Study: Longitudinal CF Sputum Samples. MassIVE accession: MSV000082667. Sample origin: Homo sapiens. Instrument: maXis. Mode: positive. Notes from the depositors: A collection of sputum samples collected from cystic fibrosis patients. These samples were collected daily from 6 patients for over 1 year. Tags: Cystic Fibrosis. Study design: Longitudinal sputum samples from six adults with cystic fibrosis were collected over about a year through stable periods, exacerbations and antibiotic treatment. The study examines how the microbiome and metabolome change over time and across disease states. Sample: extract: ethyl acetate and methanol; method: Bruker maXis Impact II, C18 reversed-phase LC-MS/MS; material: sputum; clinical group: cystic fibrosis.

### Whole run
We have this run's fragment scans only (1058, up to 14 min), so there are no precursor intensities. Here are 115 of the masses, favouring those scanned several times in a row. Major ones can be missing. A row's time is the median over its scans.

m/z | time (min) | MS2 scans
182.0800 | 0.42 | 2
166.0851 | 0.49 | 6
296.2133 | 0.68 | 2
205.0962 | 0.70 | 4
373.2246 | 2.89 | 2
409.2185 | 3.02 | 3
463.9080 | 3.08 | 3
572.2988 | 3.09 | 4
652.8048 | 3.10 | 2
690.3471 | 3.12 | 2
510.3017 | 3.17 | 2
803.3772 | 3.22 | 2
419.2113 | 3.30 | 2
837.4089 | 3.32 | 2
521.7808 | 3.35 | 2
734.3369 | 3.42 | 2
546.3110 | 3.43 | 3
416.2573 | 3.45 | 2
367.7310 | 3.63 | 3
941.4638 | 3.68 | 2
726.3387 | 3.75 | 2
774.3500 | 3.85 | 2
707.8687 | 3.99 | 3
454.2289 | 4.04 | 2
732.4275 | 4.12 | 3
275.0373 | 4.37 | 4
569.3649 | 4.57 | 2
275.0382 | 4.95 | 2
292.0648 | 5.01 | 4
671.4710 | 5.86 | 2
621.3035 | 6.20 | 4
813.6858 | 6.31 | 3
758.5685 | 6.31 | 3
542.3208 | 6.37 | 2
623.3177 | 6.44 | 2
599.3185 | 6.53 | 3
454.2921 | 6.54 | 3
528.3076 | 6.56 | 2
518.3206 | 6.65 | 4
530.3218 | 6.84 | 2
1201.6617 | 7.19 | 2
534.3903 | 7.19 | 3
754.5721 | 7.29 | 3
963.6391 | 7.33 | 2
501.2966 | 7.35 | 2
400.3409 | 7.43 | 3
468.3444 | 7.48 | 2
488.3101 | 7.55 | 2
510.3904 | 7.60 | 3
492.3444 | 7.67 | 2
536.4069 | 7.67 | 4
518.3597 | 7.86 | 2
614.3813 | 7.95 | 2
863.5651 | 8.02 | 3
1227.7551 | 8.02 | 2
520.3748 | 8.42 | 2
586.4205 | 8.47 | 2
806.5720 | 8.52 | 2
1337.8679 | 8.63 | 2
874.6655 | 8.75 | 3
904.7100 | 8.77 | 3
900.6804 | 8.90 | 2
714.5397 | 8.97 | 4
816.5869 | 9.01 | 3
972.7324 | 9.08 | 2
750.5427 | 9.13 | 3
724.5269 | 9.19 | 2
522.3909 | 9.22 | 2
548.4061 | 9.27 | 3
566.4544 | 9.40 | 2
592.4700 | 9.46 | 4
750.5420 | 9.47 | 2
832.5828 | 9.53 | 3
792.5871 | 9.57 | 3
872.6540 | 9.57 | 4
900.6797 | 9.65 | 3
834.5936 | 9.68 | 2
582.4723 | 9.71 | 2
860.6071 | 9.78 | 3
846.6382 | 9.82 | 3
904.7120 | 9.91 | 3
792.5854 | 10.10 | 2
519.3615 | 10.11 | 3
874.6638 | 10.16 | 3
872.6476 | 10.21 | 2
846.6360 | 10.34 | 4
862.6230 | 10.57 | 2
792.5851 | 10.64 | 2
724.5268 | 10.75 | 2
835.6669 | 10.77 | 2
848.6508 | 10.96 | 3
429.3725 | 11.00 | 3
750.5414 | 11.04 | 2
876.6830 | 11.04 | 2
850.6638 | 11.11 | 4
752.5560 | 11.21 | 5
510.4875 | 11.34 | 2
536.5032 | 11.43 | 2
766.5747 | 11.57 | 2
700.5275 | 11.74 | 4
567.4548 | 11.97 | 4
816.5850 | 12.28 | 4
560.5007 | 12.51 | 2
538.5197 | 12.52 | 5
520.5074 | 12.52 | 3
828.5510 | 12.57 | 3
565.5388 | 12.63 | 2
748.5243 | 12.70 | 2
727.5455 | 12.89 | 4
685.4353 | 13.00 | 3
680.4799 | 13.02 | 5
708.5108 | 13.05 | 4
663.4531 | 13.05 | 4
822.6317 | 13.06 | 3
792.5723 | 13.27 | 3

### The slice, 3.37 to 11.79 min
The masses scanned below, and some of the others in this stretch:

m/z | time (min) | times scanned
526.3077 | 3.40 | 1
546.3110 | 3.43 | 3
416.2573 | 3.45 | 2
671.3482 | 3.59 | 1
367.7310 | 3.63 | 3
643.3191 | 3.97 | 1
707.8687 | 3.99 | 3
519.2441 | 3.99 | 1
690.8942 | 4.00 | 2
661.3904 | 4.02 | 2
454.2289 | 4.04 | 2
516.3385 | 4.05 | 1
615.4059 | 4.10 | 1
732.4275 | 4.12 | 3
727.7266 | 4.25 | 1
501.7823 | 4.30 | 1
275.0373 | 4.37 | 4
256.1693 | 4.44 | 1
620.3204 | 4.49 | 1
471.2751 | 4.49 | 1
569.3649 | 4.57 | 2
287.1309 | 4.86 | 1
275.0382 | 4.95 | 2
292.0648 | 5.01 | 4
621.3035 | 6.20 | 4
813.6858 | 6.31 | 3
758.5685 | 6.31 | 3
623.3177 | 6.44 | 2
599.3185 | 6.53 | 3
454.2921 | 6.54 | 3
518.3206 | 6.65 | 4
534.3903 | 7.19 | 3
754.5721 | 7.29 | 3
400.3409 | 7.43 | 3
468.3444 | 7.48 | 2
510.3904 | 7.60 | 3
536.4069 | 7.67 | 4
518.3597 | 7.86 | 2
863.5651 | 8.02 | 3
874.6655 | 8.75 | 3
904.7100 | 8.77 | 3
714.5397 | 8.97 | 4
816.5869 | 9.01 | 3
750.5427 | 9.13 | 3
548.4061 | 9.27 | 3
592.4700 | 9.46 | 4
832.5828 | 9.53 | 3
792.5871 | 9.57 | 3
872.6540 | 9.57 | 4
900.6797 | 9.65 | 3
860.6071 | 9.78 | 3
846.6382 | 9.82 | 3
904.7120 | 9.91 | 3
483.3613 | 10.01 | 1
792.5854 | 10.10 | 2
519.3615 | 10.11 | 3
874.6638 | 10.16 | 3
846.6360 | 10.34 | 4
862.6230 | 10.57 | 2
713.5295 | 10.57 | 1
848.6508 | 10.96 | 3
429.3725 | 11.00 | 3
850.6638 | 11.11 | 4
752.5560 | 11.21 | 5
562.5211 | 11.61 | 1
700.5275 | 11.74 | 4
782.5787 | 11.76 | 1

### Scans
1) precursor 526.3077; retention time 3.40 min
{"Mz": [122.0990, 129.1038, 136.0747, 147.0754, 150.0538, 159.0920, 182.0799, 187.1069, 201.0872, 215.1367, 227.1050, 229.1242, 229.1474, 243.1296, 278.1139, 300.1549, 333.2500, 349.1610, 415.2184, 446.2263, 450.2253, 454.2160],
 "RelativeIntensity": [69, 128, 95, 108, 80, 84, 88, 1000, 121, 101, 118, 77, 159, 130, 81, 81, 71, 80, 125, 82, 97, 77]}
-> Fragments with one fitting formula: 147.0754 C5H11N2O3+.

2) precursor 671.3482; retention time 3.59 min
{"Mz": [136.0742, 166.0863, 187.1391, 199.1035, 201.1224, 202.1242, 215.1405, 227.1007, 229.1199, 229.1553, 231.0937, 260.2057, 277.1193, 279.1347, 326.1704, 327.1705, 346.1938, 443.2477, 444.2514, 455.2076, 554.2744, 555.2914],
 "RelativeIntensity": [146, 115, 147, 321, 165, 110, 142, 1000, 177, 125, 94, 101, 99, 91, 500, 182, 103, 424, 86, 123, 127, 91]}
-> Fragments with one fitting formula: 166.0863 C9H12NO2+.

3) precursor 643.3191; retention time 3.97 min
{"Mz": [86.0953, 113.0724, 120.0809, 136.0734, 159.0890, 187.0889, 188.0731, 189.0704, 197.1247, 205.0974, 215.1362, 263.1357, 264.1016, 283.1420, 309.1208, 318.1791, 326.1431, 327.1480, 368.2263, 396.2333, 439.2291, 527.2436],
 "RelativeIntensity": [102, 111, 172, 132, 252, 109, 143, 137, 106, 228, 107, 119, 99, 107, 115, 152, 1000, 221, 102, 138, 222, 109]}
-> Fragments with one fitting formula: 120.0809 C8H10N+, 86.0953 C5H12N+. Often a marker: 120.0809 (phenylalanine immonium); isomers are possible.

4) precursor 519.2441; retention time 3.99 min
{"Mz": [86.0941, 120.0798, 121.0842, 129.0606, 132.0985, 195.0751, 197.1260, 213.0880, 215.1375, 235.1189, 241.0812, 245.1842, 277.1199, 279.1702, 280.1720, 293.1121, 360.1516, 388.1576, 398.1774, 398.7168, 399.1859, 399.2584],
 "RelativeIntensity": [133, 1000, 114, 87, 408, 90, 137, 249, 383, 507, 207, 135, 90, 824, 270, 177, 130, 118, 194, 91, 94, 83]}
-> Likely formula C25H34N4O8 ([M+H]+, ion C25H35N4O8+). (p = 0.84).
Peak assignments:
- 399.1859 C17H27N4O7+
- 388.1576 C15H24N4O8+•
- 293.1121 C14H17N2O5+
- 279.1702 C15H23N2O3+
- 245.1842 C12H25N2O3+
- 241.0812 C10H13N2O5+
- 215.1375 C10H19N2O3+
- 213.0880 C12H11N3O+•
- 195.0751 C9H11N2O3+
- 120.0798 C8H10N+
Ranked candidates for C25H34N4O8 [M+H]+:
- CC(C)CC(NC(=O)C(Cc1ccccc1)NC(=O)C(CCC(=O)O)NC(=O)C1CCC(=O)N1)C(=O)O (in silico): 7%
- CCC(C)C(NC(=O)C(Cc1ccccc1)NC(=O)C(CCC(=O)O)NC(=O)C1CCC(=O)N1)C(=O)O (in silico): 6%
- none of these: 87%

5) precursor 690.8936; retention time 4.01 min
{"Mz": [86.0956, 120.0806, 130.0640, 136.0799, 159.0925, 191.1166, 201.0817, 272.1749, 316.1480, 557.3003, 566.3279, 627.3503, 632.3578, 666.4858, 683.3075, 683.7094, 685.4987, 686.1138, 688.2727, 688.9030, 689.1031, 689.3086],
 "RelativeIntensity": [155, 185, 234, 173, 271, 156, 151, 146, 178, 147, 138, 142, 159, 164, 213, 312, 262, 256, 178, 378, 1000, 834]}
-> Fragments with one fitting formula: 130.0640 C9H8N+, 120.0806 C8H10N+, 86.0956 C5H12N+. Often a marker: 130.0640 (indole methylene), 120.0806 (phenylalanine immonium), 86.0956 (leucine or isoleucine immonium); isomers are possible.

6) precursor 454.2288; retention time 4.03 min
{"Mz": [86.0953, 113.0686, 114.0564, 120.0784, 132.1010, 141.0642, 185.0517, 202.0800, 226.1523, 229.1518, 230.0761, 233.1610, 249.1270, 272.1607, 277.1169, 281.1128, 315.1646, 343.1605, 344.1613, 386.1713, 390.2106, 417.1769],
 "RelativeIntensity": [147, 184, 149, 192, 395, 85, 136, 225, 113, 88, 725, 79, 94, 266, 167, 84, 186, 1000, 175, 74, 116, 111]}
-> Precursor loses CH2O2 + H2O to 390.2106. Fragments with one fitting formula: 86.0953 C5H12N+.

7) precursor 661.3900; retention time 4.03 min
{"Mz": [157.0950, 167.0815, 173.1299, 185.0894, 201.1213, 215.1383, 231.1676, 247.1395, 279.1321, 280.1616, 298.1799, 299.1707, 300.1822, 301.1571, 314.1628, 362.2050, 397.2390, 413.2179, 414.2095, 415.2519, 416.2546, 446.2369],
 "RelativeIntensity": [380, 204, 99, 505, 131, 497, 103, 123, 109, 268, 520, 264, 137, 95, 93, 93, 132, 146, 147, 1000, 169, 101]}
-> Likely formula C33H52N6O8 ([M+H]+, ion C33H53N6O8+). (p = 0.76).
Peak assignments:
- 446.2369 C22H32N5O5+
- 415.2519 C19H35N4O6+
- 397.2390 C14H33N6O7+
- 362.2050 C19H28N3O4+
- 314.1628 C21H20N3+
- 301.1571 C22H21O+
- 299.1707 C13H23N4O4+
- 298.1799 C19H24NO2+
- 279.1321 C14H19N2O4+
- 247.1395 C9H19N4O4+
- 215.1383 C10H19N2O3+
- 185.0894 C6H11N5O2+•
- 167.0815 C8H11N2O2+
Ranked candidates for C33H52N6O8 [M+H]+:
- CC(C)CC(NC(=O)C(CO)NC(=O)C1CCCN1C(=O)C(Cc1ccccc1)NC(=O)C(N)C(C)C)C(=O)NC(C(=O)O)C(C)C (in silico): 12%
- none of these: 88%

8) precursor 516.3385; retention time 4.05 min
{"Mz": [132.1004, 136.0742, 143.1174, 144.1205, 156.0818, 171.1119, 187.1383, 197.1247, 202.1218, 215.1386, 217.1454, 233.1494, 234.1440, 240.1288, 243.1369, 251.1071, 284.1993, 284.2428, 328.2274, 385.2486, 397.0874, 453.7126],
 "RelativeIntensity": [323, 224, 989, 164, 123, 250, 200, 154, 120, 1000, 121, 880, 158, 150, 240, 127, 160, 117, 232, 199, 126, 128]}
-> Tentative composition C24H46N5O7+. (p = 0.63).
Peak assignments:
- 385.2486 C23H33N2O3+
- 328.2274 C21H30NO2+
- 284.2428 C14H30N5O+
- 243.1369 C16H19O2+
- 240.1288 C6H18N5O5+
- 234.1440 C9H20N3O4+
- 233.1494 C10H21N2O4+
- 215.1386 C10H19N2O3+
- 202.1218 C13H16NO+
- 171.1119 C8H15N2O2+
- 143.1174 C7H15N2O+
- 136.0742 C8H10NO+
- 132.1004 C6H14NO2+
Ranked candidates for C24H45N5O7 [M+H]+:
- CCC(C)C(NC(=O)C(NC(=O)C(CC(C)C)NC(=O)C(NC(=O)CN)C(C)CC)C(C)O)C(=O)O (in silico): 5%
- CCC(C)C(NC(=O)C(NC(=O)C(NC(=O)C(C)NC(=O)C(N)C(C)C)C(C)CC)C(C)O)C(=O)O (in silico): 3%
- CCC(C)C(NC(=O)C(CC(C)C)NC(=O)CN)C(=O)NC(CC(C)C)C(=O)NC(C(=O)O)C(C)O (in silico): 3%
- none of these: 89%

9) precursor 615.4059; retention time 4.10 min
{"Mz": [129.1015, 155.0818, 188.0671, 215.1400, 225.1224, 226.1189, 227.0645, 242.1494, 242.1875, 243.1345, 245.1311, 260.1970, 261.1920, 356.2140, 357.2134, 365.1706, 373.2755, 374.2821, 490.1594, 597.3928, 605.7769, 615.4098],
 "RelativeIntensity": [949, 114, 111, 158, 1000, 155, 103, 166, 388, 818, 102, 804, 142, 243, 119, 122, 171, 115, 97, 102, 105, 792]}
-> Precursor loses H2O to 597.3928.

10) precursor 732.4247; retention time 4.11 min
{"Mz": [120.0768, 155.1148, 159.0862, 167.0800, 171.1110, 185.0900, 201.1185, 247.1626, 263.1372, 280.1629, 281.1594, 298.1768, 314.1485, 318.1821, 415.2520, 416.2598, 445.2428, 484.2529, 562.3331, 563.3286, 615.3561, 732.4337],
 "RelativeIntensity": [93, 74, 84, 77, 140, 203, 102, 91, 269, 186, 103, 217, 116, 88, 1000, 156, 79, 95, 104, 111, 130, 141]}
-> Likely formula C36H57N7O9 ([M+H]+, ion C36H58N7O9+). A better scan would help confirm this. (p = 0.85).
Peak assignments:
- 732.4337 C36H58N7O9+ precursor
- 563.3286 C30H47N2O8+
- 415.2520 C19H35N4O6+
- 314.1485 C17H20N3O3+
- 298.1768 C15H20N7+
- 263.1372 C14H19N2O3+
- 185.0900 C6H11N5O2+•
- 167.0800 C8H11N2O2+
- 159.0862 C5H11N4O2+
- 120.0768 C3H10N3O2+

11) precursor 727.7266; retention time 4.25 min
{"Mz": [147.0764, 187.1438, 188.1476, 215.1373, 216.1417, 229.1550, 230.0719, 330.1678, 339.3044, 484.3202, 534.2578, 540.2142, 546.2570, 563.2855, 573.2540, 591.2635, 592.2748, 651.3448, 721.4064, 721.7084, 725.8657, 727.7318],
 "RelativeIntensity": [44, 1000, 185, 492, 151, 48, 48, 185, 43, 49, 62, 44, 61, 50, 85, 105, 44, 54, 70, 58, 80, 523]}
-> Ranked ion formulas (unconfirmed): C45H95N2O4+ 0.12.

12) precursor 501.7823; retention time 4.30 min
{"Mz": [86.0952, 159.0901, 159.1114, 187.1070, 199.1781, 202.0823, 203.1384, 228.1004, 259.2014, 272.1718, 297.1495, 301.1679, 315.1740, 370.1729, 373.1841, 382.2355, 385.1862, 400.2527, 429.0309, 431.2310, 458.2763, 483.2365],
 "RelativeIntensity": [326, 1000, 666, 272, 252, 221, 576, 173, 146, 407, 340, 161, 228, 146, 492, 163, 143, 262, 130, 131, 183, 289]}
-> Fragments with one fitting formula: 159.0901 C10H11N2+, 86.0952 C5H12N+. Often a marker: 159.0901 (tryptophan immonium), 86.0952 (leucine or isoleucine immonium); isomers are possible.

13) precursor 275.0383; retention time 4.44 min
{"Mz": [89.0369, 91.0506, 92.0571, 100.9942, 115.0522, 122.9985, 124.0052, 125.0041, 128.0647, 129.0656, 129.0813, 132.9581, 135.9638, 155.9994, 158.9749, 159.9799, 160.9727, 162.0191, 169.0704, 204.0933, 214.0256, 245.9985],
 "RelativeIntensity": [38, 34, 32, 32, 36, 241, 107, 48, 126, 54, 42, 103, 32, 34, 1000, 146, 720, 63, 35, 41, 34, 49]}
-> Tentative composition C16H13Cl2+. Another ion of the same compound would help confirm this. (p = 0.69).
Peak assignments:
- 158.9749 C7H5Cl2+
- 122.9985 C7H4Cl+

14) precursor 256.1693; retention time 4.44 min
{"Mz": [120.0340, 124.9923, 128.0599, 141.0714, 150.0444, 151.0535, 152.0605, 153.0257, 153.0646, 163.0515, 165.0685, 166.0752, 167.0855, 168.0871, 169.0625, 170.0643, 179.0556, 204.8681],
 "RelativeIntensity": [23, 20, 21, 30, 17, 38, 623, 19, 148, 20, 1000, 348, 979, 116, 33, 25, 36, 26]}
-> Ranked ion formulas (unconfirmed): C17H22NO+ 0.68. If right, neutral C17H21NO, [M+H]+.

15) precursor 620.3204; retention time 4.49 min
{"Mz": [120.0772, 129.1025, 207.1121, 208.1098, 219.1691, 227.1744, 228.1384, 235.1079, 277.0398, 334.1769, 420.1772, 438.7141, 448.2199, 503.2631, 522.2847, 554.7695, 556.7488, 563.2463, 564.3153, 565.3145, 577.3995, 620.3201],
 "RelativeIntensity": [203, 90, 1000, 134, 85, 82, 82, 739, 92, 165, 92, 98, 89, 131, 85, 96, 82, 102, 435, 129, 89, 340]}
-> Fragments with one fitting formula: 129.1025 C6H13N2O+.

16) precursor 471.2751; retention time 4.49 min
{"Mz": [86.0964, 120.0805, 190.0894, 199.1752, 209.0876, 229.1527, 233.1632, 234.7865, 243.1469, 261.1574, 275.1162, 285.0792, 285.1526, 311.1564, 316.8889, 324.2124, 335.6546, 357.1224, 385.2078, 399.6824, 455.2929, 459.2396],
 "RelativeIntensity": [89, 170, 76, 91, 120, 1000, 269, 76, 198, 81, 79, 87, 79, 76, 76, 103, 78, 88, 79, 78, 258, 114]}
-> Fragments with one fitting formula: 120.0805 C8H10N+, 86.0964 C5H12N+. Often a marker: 120.0805 (phenylalanine immonium); isomers are possible.

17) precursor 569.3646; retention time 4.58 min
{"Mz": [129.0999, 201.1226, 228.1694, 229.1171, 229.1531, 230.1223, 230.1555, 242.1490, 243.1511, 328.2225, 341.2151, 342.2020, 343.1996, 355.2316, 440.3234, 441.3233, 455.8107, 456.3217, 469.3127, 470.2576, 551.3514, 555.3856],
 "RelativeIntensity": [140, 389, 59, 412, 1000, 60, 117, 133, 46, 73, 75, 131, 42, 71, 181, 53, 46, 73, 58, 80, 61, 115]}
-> Tentative composition C27H49N6O7+. A better scan would help confirm this. (p = 0.80).
Peak assignments:
- 551.3514 C27H47N6O6+ (H2O lost)
- 470.2576 C21H36N5O7+ (C6H13N lost)
- 355.2316 C17H31N4O4+
- 341.2151 C16H29N4O4+
- 328.2225 C16H30N3O4+
- 242.1490 C11H20N3O3+
- 229.1531 C11H21N2O3+
- 229.1171 C10H17N2O4+
- 228.1694 C11H22N3O2+
- 201.1226 C9H17N2O3+

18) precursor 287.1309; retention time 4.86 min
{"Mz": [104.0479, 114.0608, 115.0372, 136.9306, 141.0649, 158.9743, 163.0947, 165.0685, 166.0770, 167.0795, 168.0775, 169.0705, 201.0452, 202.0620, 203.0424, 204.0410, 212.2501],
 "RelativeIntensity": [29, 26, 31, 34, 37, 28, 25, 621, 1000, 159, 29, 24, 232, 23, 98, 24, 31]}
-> Ranked ion formulas (unconfirmed): C17H20ClN2+ 0.24.

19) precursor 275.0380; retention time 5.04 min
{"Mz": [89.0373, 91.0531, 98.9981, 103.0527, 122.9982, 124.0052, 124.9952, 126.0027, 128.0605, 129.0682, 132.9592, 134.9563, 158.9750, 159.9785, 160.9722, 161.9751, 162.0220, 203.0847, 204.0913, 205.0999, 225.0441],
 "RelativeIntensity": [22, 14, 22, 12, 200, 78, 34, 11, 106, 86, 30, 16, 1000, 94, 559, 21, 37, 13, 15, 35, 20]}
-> Tentative composition C16H13Cl2+. (p = 0.65).
Peak assignments:
- 158.9750 C7H5Cl2+
- 128.0605 C10H8+•
- 122.9982 C7H4Cl+

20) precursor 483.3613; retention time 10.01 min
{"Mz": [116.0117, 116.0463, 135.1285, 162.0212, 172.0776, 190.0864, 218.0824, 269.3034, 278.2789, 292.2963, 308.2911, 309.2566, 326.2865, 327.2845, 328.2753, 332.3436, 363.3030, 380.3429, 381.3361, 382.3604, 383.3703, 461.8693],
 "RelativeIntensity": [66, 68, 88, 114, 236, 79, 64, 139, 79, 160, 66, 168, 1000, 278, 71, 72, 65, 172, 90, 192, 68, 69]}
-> Ranked ion formulas (unconfirmed): C27H51N2O3S+ 0.39.

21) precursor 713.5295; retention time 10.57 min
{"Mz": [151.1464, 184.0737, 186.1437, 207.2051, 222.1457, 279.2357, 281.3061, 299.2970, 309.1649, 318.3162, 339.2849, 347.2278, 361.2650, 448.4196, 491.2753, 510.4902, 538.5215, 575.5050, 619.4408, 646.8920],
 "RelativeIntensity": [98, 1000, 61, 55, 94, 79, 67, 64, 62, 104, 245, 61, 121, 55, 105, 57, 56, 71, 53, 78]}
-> A weak lead: PC O-32:4, C40H74NO7P, [M+H]+. The selected precursor is its M+1 isotope peak. (p = 0.64)

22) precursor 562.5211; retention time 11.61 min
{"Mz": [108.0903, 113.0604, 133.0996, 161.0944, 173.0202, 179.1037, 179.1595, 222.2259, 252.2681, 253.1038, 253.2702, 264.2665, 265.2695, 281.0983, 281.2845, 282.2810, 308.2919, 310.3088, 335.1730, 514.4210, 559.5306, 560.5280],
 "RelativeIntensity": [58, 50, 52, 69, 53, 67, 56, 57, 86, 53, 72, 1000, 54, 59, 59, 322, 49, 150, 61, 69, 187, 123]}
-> A weak lead: Cer 36:3;O2, C36H67NO3, [M+H]+. (p = 0.58).
Peak assignments:
- 310.3088 C20H40NO+
- 308.2919 C20H38NO+
- 264.2665 C18H34N+
- 252.2681 C17H34N+
- 161.0944 C11H13O+
- 133.0996 C10H13+

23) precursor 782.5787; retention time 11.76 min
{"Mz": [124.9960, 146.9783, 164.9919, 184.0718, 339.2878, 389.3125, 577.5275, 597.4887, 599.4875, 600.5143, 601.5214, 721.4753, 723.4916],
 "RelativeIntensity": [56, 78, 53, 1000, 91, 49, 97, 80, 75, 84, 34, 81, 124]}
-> A weak lead: SM 38:6;O3, C43H77N2O7P, [M+NH4]+. (p = 0.51).
Peak assignments:
- 389.3125 C24H41N2O2+
- 339.2878 C21H39O3+

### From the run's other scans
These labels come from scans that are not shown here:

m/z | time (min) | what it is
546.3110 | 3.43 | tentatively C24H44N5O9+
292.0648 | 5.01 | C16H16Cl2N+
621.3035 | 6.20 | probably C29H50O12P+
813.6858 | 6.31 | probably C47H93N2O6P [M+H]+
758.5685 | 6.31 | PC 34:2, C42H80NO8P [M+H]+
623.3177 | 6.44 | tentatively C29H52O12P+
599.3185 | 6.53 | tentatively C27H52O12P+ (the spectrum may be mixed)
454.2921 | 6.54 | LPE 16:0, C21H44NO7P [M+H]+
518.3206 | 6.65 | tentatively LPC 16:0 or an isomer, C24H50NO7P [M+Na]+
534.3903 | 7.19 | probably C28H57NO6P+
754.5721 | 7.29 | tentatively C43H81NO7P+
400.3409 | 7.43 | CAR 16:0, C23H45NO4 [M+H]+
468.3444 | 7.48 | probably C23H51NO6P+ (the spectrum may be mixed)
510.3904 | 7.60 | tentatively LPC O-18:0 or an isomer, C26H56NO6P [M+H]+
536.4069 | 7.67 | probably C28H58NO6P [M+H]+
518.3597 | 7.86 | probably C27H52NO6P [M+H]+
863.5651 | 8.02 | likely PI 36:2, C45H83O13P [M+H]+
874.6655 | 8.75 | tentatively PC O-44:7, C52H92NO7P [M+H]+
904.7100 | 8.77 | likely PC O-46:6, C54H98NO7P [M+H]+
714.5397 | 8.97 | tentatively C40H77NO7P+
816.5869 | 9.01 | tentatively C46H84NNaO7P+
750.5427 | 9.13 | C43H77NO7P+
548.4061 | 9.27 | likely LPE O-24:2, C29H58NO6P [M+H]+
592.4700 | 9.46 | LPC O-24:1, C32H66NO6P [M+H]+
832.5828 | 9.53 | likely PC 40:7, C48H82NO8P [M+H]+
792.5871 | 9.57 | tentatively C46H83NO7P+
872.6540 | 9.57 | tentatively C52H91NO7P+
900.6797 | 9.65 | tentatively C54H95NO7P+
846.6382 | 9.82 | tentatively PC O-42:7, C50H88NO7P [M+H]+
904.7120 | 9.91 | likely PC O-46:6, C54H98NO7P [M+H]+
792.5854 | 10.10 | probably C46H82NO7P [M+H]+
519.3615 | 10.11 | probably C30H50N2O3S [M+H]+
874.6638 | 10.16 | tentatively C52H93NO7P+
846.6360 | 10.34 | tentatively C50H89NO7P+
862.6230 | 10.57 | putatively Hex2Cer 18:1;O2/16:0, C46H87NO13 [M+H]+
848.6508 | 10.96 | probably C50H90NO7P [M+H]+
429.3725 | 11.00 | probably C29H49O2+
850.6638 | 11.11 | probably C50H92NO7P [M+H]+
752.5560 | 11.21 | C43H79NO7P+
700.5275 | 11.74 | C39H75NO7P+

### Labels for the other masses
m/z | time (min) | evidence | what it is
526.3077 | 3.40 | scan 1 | not assigned
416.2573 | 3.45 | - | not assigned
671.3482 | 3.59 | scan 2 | not assigned
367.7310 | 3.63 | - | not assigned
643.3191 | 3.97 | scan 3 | not assigned
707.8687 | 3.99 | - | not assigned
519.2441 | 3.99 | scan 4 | probably C25H34N4O8 [M+H]+
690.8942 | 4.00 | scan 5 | not assigned
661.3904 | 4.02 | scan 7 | probably C33H52N6O8 [M+H]+
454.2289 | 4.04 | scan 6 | not assigned
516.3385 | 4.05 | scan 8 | tentatively C24H46N5O7+
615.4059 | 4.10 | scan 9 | not assigned
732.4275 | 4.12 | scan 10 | probably C36H57N7O9 [M+H]+
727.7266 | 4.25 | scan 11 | not assigned
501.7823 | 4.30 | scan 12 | not assigned
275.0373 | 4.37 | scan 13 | tentatively C16H13Cl2+
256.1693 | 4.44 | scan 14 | not assigned
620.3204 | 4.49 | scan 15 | not assigned
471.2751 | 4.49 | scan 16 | not assigned
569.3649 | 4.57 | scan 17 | tentatively C27H49N6O7+
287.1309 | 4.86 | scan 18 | not assigned
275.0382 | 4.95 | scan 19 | tentatively C16H13Cl2+
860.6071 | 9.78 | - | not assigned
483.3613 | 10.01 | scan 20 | not assigned
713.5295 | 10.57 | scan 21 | perhaps an isotope peak of C40H75NO7P+
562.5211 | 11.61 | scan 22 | tentatively Cer 36:3;O2, C36H67NO3 [M+H]+
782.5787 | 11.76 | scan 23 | tentatively SM 38:6;O3, C43H77N2O7P [M+NH4]+